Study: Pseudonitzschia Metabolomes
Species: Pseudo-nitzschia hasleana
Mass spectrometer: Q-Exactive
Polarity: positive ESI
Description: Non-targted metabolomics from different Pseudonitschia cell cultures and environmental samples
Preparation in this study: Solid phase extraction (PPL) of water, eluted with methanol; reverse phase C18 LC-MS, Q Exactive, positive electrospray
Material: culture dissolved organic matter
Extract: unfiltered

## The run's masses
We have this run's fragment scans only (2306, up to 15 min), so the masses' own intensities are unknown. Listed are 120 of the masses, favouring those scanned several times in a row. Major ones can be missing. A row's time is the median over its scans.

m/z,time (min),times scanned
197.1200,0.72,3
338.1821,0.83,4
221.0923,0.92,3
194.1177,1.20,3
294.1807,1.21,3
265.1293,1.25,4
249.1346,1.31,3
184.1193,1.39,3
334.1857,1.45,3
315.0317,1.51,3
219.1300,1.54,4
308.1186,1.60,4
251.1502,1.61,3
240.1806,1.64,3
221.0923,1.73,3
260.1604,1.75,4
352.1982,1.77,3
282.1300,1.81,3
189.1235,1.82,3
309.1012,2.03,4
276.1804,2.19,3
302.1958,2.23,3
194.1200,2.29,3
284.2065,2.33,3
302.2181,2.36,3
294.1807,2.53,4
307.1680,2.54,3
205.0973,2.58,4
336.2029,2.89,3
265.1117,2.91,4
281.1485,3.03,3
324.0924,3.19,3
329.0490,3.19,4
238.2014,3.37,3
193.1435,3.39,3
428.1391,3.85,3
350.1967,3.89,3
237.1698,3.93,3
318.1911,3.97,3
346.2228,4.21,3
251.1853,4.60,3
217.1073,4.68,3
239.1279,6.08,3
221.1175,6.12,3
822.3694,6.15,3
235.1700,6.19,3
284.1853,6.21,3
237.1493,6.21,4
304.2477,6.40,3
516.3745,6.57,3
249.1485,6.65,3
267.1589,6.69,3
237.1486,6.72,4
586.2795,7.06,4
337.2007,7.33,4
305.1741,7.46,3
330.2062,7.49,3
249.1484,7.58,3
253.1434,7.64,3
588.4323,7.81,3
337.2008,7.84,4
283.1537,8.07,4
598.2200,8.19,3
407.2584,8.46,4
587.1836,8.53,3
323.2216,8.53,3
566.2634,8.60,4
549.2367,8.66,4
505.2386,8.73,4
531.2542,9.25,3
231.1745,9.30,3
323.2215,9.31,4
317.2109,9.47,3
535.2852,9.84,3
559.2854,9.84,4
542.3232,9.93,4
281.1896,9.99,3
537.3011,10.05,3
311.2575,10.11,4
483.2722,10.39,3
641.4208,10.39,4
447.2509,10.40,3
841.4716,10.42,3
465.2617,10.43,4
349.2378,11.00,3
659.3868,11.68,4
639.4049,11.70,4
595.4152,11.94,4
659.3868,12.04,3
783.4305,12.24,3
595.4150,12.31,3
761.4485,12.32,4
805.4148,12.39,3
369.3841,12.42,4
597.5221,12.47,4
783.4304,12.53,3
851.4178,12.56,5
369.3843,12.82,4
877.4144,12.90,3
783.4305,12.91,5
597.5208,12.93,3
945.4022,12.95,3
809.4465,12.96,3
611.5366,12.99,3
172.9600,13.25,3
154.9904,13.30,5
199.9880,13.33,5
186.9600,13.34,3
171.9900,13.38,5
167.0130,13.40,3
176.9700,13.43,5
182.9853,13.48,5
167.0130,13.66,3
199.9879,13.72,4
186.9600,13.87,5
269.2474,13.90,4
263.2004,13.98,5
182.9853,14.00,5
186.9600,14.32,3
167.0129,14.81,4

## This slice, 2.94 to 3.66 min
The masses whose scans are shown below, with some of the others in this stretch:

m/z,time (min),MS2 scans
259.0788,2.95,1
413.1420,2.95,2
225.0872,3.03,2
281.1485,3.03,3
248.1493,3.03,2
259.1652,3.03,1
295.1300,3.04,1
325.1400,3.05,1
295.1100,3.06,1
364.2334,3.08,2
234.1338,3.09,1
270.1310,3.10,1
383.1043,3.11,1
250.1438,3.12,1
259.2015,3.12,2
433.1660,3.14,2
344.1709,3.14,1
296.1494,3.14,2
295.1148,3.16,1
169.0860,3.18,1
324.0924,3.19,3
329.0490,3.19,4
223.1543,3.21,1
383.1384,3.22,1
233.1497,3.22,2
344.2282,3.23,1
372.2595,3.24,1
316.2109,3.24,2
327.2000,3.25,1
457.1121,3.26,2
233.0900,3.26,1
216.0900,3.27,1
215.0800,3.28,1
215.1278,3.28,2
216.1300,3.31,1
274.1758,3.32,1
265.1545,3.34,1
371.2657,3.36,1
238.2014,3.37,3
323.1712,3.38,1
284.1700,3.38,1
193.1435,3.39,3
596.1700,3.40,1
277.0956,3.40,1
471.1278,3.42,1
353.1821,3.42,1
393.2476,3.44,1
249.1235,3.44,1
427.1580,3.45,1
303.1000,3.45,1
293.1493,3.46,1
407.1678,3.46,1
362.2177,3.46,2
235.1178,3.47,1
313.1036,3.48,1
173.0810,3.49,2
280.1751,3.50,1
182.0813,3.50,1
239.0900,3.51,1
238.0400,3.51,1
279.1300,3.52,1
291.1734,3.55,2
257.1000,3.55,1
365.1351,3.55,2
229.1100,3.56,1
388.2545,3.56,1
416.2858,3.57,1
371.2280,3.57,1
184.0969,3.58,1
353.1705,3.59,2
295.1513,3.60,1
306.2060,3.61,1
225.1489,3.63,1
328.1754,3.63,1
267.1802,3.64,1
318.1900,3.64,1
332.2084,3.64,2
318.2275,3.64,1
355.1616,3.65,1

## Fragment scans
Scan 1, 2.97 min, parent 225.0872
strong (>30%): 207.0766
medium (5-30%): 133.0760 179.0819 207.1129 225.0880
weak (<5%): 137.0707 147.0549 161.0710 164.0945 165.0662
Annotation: Likely formula C10H12N2O4 ([M+H]+, ion C10H13N2O4+). Confidence 0.97.
Peaks:
- 133.0760 C8H9N2+ loss of C2H4O4
- 161.0710 C9H9N2O+ loss of CH2O2 + H2O
- 179.0819 C9H11N2O2+ loss of CH2O2
- 207.0766 C10H11N2O3+ loss of H2O
- 225.0880 C10H13N2O4+ (precursor)
Ranked candidates for C10H12N2O4 [M+H]+:
- 3-[5-(2-carboxyethyl)pyrazin-2-yl]propanoic acid, O=C(O)CCc1cnc(CCC(=O)O)cn1: 0.28
- none of these: 0.72

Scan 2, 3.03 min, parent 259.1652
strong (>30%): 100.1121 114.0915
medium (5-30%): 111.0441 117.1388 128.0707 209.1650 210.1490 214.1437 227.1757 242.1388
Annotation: Likely formula C12H22N2O4 ([M+H]+, ion C12H23N2O4+). Confidence 0.96.
Peaks:
- 100.1121 C6H14N+
- 111.0441 C6H7O2+
- 114.0915 C6H12NO+
- 117.1388 C6H17N2+
- 128.0707 C6H10NO2+
- 214.1437 C11H20NO3+ loss of CH3NO
- 242.1388 C12H20NO4+ loss of NH3

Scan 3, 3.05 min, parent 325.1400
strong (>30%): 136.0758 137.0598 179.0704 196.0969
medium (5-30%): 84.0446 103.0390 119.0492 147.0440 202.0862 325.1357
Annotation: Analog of Glutamyltyrosine (NC(CCC(=O)NC(Cc1ccc(O)cc1)C(=O)O)C(=O)O); mass difference +14.0157, +CH2. So [M+H]+ of C15H20N2O6. Suggests one more CH2 (methylated form or homolog). The scaffold is a hypothesis.
Peaks:
- 84.0446 C4H6NO+
- 119.0492 C8H7O+
- 136.0758 C8H10NO+
- 137.0598 C8H9O2+
- 147.0440 C9H7O2+
- 179.0704 C10H11O3+
- 196.0969 C10H14NO3+
- 202.0862 C12H12NO2+

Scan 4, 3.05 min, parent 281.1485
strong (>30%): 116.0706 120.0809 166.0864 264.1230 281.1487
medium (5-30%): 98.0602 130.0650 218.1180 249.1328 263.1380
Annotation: Tentative composition C14H21N2O4+. This scan alone may not settle the call. Confidence 0.72.
Peaks:
- 98.0602 C5H8NO+
- 116.0706 C5H10NO2+
- 120.0809 C8H10N+
- 130.0650 C9H8N+
- 166.0864 C9H12NO2+
- 218.1180 C13H16NO2+ loss of CH5NO2
- 264.1230 C14H18NO4+ loss of NH3
- 281.1487 C14H21N2O4+ (precursor)

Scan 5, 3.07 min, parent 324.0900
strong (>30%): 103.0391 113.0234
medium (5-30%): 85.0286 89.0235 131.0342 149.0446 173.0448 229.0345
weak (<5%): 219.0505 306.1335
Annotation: Ranked ion formulas (unconfirmed): C9H19NNaO10+, score 0.14. Small ions: 173.0448 C7H9O5+, 131.0342 C5H7O4+, 113.0234 C5H5O3+, 103.0391 C4H7O3+, 89.0235 C3H5O3+, 85.0286 C4H5O2+.

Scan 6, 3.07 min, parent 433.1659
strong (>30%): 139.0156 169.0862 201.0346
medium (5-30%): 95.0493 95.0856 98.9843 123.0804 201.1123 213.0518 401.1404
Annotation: Mass differences fit CH4O to 401.1404. Small ions: 123.0804 C8H11O+, 95.0856 C7H11+, 95.0493 C6H7O+.

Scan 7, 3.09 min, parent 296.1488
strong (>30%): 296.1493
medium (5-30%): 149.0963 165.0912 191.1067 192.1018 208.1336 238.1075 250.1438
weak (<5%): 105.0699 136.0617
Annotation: Likely formula C15H21NO5 ([M+H]+, ion C15H22NO5+). Confidence 0.89.
Peaks:
- 105.0699 C8H9+
- 149.0963 C10H13O+
- 165.0912 C10H13O2+
- 191.1067 C12H15O2+
- 192.1018 C11H14NO2+
- 208.1336 C12H18NO2+ loss of C3H4O3
- 238.1075 C12H16NO4+ loss of C3H6O
- 250.1438 C14H20NO3+ loss of CH2O2
- 296.1493 C15H22NO5+ (precursor)

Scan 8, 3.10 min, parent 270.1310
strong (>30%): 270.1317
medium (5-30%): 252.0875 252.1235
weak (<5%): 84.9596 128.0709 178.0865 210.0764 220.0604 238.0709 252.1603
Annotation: Tentative composition C11H21NNaO5+. This ion alone may not settle the call.

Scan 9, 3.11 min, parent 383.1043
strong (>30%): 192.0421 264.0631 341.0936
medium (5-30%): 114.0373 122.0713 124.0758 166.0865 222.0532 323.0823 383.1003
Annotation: Mass differences fit C2H2O to 341.0936, C2H4O2 to 323.0823. Small ions: 124.0758 C7H10NO+, 122.0713 C6H8N3+.

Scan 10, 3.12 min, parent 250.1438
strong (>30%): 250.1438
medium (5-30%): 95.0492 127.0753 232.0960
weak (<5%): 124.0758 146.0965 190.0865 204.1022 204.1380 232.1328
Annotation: Ion formula C14H20NO3+; adduct and structure open. Confidence 0.99.
Peaks:
- 95.0492 C6H7O+
- 124.0758 C7H10NO+
- 127.0753 C7H11O2+
- 146.0965 C10H12N+
- 190.0865 C11H12NO2+ loss of C3H8O
- 204.1022 C12H14NO2+ loss of C2H6O
- 204.1380 C13H18NO+ loss of CH2O2
- 232.1328 C14H18NO2+ loss of H2O
- 250.1438 C14H20NO3+ (precursor)

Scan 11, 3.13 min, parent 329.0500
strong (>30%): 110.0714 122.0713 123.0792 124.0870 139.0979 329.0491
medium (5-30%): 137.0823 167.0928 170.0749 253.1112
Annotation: Small ions: 124.0870 C6H10N3+, 122.0713 C6H8N3+, 110.0714 C5H8N3+.

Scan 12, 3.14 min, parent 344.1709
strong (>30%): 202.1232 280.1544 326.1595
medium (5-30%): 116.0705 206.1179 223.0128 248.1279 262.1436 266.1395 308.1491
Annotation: Ion formula C16H26NO7+; adduct and structure open. Confidence 0.99.
Peaks:
- 116.0705 C5H10NO2+
- 202.1232 C13H16NO+
- 206.1179 C12H16NO2+
- 248.1279 C14H18NO3+
- 262.1436 C15H20NO3+
- 266.1395 C14H20NO4+ loss of C2H6O3
- 280.1544 C15H22NO4+ loss of CH2O2 + H2O
- 308.1491 C16H22NO5+ loss of 2 H2O
- 326.1595 C16H24NO6+ loss of H2O

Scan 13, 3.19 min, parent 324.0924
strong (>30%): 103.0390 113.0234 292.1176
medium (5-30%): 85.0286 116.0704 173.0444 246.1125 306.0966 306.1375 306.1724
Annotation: Ion formula C11H18NO10+; adduct and structure open. Confidence 0.97. Likely class: Carboxylic acids and derivatives. This scan alone may not settle the call.
Peaks:
- 85.0286 C4H5O2+
- 103.0390 C4H7O3+
- 113.0234 C5H5O3+
- 173.0444 C7H9O5+

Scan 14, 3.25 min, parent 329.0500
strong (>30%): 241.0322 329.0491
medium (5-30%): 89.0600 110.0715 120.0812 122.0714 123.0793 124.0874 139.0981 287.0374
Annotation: Small ions: 122.0714 C6H8N3+, 120.0812 C8H10N+, 110.0715 C5H8N3+, 89.0600 C4H9O2+.

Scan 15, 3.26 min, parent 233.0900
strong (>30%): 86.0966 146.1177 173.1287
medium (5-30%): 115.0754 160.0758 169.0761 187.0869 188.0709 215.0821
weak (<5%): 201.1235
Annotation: Small ions: 115.0754 C6H11O2+, 86.0966 C5H12N+.

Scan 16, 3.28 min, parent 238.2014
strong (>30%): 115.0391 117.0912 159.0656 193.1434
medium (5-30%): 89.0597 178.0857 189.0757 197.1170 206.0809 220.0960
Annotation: Tentative composition C11H28NO4+. This scan alone may not settle the call.

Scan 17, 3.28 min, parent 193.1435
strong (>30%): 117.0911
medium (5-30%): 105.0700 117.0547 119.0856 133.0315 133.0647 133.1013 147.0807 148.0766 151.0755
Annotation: Likely formula C9H20O4 ([M+H]+, ion C9H21O4+). Confidence 0.88.
Peaks:
- 105.0700 C8H9+
- 117.0911 C6H13O2+ loss of C3H8O2

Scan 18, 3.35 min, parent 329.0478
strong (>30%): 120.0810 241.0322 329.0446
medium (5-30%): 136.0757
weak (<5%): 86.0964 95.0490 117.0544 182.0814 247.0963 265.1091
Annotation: Small ions: 120.0810 C8H10N+.

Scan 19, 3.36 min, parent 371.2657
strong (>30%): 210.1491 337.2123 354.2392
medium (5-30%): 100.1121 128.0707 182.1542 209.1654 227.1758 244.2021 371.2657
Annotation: [M+H]+ of C18H34N4O4, probably N'-[6-[(6-amino-6-oxohexanoyl)amino]hexyl]hexanediamide, NC(=O)CCCCC(=O)NCCCCCCNC(=O)CCCCC(N)=O. Confidence 0.76.
Peaks:
- 100.1121 C6H14N+
- 128.0707 C6H10NO2+ (piece *C(=O)CCCCC(N)=O)
- 182.1542 C11H20NO+
- 209.1654 C12H21N2O+
- 210.1491 C12H20NO2+
- 227.1758 C12H23N2O2+ (piece *CCCCCCNC(=O)CCCCC(N)=O)
- 244.2021 C12H26N3O2+ (piece *NCCCCCCNC(=O)CCCCC(N)=O)
- 354.2392 C18H32N3O4+ loss of NH3
- 371.2657 C18H35N4O4+ (precursor)
Ranked candidates for C18H34N4O4 [M+H]+:
- N'-[6-[(6-amino-6-oxohexanoyl)amino]hexyl]hexanediamide, NC(=O)CCCCC(=O)NCCCCCCNC(=O)CCCCC(N)=O: 0.76
- none of these: 0.24

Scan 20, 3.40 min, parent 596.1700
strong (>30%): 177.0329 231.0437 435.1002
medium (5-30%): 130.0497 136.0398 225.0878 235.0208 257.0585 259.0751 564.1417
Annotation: Ranked ion formulas (unconfirmed): C29H30N3O9S+, score 0.11. Small ions: 130.0497 C5H8NO3+.

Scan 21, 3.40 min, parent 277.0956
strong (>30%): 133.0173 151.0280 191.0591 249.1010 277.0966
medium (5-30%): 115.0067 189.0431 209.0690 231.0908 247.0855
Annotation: Probably not a sample metabolite as such: calcium adduct ion, CaC10H21O6+. Confidence 0.94.

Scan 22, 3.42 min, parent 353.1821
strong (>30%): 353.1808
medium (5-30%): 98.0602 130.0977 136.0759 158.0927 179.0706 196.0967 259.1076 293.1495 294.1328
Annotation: Tentative composition C16H25N4O5+. Confidence 0.62.
Peaks:
- 98.0602 C5H8NO+
- 130.0977 C5H12N3O+
- 136.0759 C8H10NO+
- 158.0927 C6H12N3O2+
- 179.0706 C10H11O3+
- 196.0967 C10H14NO3+
- 259.1076 C14H15N2O3+
- 293.1495 C15H21N2O4+ loss of CH4N2O
- 353.1808 C16H25N4O5+ (precursor)

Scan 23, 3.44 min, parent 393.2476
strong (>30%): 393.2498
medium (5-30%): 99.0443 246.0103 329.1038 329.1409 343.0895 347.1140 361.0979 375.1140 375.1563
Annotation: Elutes with scan 19, and together they fit one molecule, C18H34N4O4, as [M+H]+ there and [M+Na]+ here. The ion is then C18H34N4NaO4+.

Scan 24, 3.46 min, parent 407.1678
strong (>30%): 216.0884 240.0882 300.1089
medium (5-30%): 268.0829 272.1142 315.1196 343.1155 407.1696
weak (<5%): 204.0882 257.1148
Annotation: No annotation.

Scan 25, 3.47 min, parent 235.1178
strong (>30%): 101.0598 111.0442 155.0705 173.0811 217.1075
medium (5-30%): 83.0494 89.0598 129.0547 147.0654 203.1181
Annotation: [M+H]+ of C10H18O6; best candidate, uncertain: 6-[2-(2-hydroxyethoxy)ethoxy]-6-oxohexanoic acid, O=C(O)CCCCC(=O)OCCOCCO. Confidence 0.53. Likely class: Hydroxy acids and derivatives.
Peaks:
- 83.0494 C5H7O+
- 89.0598 C4H9O2+
- 101.0598 C5H9O2+
- 111.0442 C6H7O2+
- 129.0547 C6H9O3+
- 147.0654 C6H11O4+ loss of C4H8O2
- 155.0705 C8H11O3+
- 173.0811 C8H13O4+ loss of C2H6O2
- 217.1075 C10H17O5+ loss of H2O
Ranked candidates for C10H18O6 [M+H]+:
- 6-[2-(2-hydroxyethoxy)ethoxy]-6-oxohexanoic acid, O=C(O)CCCCC(=O)OCCOCCO: 0.53
- bis(2-hydroxyethyl) hexanedioate, O=C(CCCCC(=O)OCCO)OCCO: 0.18
- none of these: 0.29

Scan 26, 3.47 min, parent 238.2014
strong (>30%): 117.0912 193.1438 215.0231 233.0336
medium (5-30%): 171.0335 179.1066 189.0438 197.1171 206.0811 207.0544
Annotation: Tentative composition C11H28NO4+. Much of the strong signal is not assigned to this ion.

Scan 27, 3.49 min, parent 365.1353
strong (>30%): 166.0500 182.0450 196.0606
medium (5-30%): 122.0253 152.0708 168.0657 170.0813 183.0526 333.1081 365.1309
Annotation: Ranked ion formulas (unconfirmed): C17H21N2O7+, score 0.43. Small ions: 170.0813 C8H12NO3+, 168.0657 C8H10NO3+, 152.0708 C8H10NO2+.

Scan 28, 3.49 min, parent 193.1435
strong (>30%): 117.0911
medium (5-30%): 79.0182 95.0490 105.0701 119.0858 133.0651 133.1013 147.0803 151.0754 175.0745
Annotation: Likely formula C9H20O4 ([M+H]+, ion C9H21O4+).

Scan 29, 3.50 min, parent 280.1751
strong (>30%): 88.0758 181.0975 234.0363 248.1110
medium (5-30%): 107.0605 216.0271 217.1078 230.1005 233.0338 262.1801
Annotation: Tentative composition C12H26NO6+. This ion alone may not settle the call.

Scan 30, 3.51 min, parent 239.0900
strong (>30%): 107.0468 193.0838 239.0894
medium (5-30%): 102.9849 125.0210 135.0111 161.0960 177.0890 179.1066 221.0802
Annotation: Likely formula C10H16O5 ([M+Na]+, ion C10H16NaO5+). This scan alone may not settle the call. Confidence 0.79.
Peaks:
- 107.0468 C5H8NaO+
- 125.0210 C4H6NaO3+
- 177.0890 C9H14NaO2+ loss of CH2O3
- 193.0838 C9H14NaO3+ loss of CH2O2
- 239.0894 C10H16NaO5+ (precursor)

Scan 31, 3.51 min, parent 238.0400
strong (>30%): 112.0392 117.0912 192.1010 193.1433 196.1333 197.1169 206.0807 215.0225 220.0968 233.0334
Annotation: Unknown.

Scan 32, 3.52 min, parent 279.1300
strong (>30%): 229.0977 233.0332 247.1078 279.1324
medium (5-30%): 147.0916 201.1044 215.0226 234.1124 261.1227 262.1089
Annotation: Unknown.

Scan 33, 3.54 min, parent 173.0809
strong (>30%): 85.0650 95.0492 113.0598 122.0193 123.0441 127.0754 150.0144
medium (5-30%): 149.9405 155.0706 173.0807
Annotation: Likely formula C8H12O4 ([M+H]+, ion C8H13O4+). Confidence 0.84.
Peaks:
- 85.0650 C5H9O+ loss of C3H4O3
- 95.0492 C6H7O+ loss of C2H6O3
- 113.0598 C6H9O2+ loss of C2H4O2
- 123.0441 C7H7O2+
- 127.0754 C7H11O2+ loss of CH2O2
- 155.0706 C8H11O3+ loss of H2O
- 173.0807 C8H13O4+ (precursor)

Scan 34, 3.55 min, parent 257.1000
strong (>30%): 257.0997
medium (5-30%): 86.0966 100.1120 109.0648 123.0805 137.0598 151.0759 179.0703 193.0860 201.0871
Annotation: Small ions: 123.0805 C8H11O+, 86.0966 C5H12N+.

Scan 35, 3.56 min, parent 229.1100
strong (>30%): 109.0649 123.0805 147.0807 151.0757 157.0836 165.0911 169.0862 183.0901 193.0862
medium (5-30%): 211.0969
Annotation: Small ions: 123.0805 C8H11O+, 109.0649 C7H9O+.

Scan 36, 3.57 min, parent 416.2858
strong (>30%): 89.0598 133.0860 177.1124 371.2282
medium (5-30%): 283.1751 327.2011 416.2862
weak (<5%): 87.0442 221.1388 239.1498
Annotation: Likely formula C18H38O9 ([M+NH4]+, ion C18H42NO9+). Confidence 0.84. Likely class: Organooxygen compounds.
Peaks:
- 87.0442 C4H7O2+
- 89.0598 C4H9O2+
- 133.0860 C6H13O3+
- 177.1124 C8H17O4+
- 221.1388 C10H21O5+
- 283.1751 C12H27O7+
- 327.2011 C14H31O8+ loss of C4H11NO
- 371.2282 C16H35O9+ loss of C2H7N
- 416.2862 C18H42NO9+ (precursor)
Ranked candidates for C18H38O9 [M+NH4]+:
- 3,6,9,12,15,18,21,24-octaoxahexacosan-1-ol, CCOCCOCCOCCOCCOCCOCCOCCOCCO: 0.41
- none of these: 0.59

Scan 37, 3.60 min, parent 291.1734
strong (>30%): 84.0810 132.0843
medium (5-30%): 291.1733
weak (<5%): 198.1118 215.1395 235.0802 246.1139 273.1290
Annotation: Likely formula C13H26N2O3S ([M+H]+, ion C13H27N2O3S+). Confidence 1.00. Likely class: Carboxylic acids and derivatives.
Peaks:
- 84.0810 C5H10N+
- 132.0843 C6H14NS+
- 291.1733 C13H27N2O3S+ (precursor)

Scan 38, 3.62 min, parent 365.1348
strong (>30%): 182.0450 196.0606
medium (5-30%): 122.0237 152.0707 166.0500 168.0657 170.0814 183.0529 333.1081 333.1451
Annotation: Ranked ion formulas (unconfirmed): C17H21N2O7+, score 0.58. If right, neutral C17H20N2O7, [M+H]+. Assuming C17H21N2O7+: fragments: 333.1081 C16H17N2O6+, 196.0606 C9H10NO4+, 182.0450 C8H8NO4+, 170.0814 C8H12NO3+, 168.0657 C8H10NO3+, 166.0500 C8H8NO3+, 152.0707 C8H10NO2+, 122.0237 C6H4NO2+. Mass differences fit CH4O to 333.1081.

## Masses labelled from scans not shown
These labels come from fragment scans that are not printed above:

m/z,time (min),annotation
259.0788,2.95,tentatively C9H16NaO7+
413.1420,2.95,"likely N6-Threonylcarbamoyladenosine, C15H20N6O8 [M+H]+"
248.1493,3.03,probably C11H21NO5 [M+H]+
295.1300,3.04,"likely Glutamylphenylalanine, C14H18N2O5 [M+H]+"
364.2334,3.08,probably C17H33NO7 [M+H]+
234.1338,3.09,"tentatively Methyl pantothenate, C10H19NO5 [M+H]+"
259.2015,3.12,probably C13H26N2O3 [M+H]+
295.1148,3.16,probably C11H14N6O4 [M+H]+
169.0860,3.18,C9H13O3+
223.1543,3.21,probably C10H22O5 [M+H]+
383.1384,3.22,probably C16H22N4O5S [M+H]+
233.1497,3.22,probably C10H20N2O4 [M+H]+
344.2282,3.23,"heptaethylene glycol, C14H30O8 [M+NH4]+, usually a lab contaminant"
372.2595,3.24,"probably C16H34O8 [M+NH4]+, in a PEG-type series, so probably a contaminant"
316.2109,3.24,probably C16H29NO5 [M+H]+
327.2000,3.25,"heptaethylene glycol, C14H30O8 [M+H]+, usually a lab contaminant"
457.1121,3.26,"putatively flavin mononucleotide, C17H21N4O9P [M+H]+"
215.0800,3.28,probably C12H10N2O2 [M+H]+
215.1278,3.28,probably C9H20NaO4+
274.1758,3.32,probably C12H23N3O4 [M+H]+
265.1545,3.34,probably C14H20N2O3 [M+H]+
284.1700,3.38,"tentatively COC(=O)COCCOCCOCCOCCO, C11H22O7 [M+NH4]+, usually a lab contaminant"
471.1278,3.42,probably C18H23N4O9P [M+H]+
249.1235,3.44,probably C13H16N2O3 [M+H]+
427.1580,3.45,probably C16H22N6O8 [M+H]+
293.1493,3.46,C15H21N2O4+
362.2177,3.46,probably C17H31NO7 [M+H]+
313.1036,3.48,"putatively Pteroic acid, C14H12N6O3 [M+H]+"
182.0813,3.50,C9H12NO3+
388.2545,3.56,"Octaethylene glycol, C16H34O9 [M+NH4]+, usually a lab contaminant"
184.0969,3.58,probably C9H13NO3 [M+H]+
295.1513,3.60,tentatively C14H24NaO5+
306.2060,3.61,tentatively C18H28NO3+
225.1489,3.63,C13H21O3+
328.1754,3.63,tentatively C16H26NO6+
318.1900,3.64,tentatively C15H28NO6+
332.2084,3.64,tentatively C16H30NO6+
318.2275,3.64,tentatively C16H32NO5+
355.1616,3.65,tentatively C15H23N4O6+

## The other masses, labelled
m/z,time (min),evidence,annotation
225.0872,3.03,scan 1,probably C10H12N2O4 [M+H]+
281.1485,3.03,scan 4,tentatively C14H21N2O4+
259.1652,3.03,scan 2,probably C12H22N2O4 [M+H]+
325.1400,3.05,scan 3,probably C15H20N2O6 [M+H]+
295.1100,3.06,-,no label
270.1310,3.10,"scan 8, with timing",probably [M+Na]+ of the molecule that gives 248.1493 (C11H21NO5)
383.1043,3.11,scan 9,no label
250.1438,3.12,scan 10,C14H20NO3+
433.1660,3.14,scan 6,no label
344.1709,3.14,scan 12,C16H26NO7+
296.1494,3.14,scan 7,probably C15H21NO5 [M+H]+
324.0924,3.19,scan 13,probably C11H18NO10+
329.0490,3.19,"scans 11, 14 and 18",no label
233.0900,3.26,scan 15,no label
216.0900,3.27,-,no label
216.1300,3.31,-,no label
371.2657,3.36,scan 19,"likely N'-[6-[(6-amino-6-oxohexanoyl)amino]hexyl]hexanediamide, C18H34N4O4 [M+H]+, usually a lab contaminant"
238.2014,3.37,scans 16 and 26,tentatively C11H28NO4+
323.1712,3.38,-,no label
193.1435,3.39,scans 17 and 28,probably C9H20O4 [M+H]+
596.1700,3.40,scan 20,no label
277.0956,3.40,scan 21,probably a calcium adduct ion
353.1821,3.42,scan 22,tentatively C16H25N4O5+
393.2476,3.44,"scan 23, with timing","probably [M+Na]+ of the molecule that gives 371.2657 (C18H34N4O4), usually a lab contaminant"
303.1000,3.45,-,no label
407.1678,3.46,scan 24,no label
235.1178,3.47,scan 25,"tentatively 6-[2-(2-hydroxyethoxy)ethoxy]-6-oxohexanoic acid, C10H18O6 [M+H]+, usually a lab contaminant"
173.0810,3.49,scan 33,probably C8H12O4 [M+H]+
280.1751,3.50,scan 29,tentatively C12H26NO6+
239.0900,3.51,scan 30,probably C10H16O5 [M+Na]+
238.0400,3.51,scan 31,no label
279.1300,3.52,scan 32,no label
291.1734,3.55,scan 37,probably C13H26N2O3S [M+H]+
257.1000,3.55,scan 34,no label
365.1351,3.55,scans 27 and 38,no label
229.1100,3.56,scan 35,no label
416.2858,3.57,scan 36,"probably C18H38O9 [M+NH4]+, in a PEG-type series, so probably a contaminant"
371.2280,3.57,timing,"probably [M+H]+ of the molecule that gives 388.2545 (Octaethylene glycol), usually a lab contaminant"
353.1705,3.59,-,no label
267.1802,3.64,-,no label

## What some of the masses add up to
- At 3.03 min, 2 masses probably come from one molecule, C11H21NO5: 248.1493 [M+H]+ and 270.1310 [M+Na]+.
- At 3.36 min, 2 masses probably come from one molecule, likely N'-[6-[(6-amino-6-oxohexanoyl)amino]hexyl]hexanediamide (C18H34N4O4), usually a lab contaminant: 371.2657 [M+H]+ and 393.2476 [M+Na]+.
- At 3.56 min, 2 masses probably come from one molecule, Octaethylene glycol (C16H34O9), usually a lab contaminant: 388.2545 [M+NH4]+ and 371.2280 [M+H]+.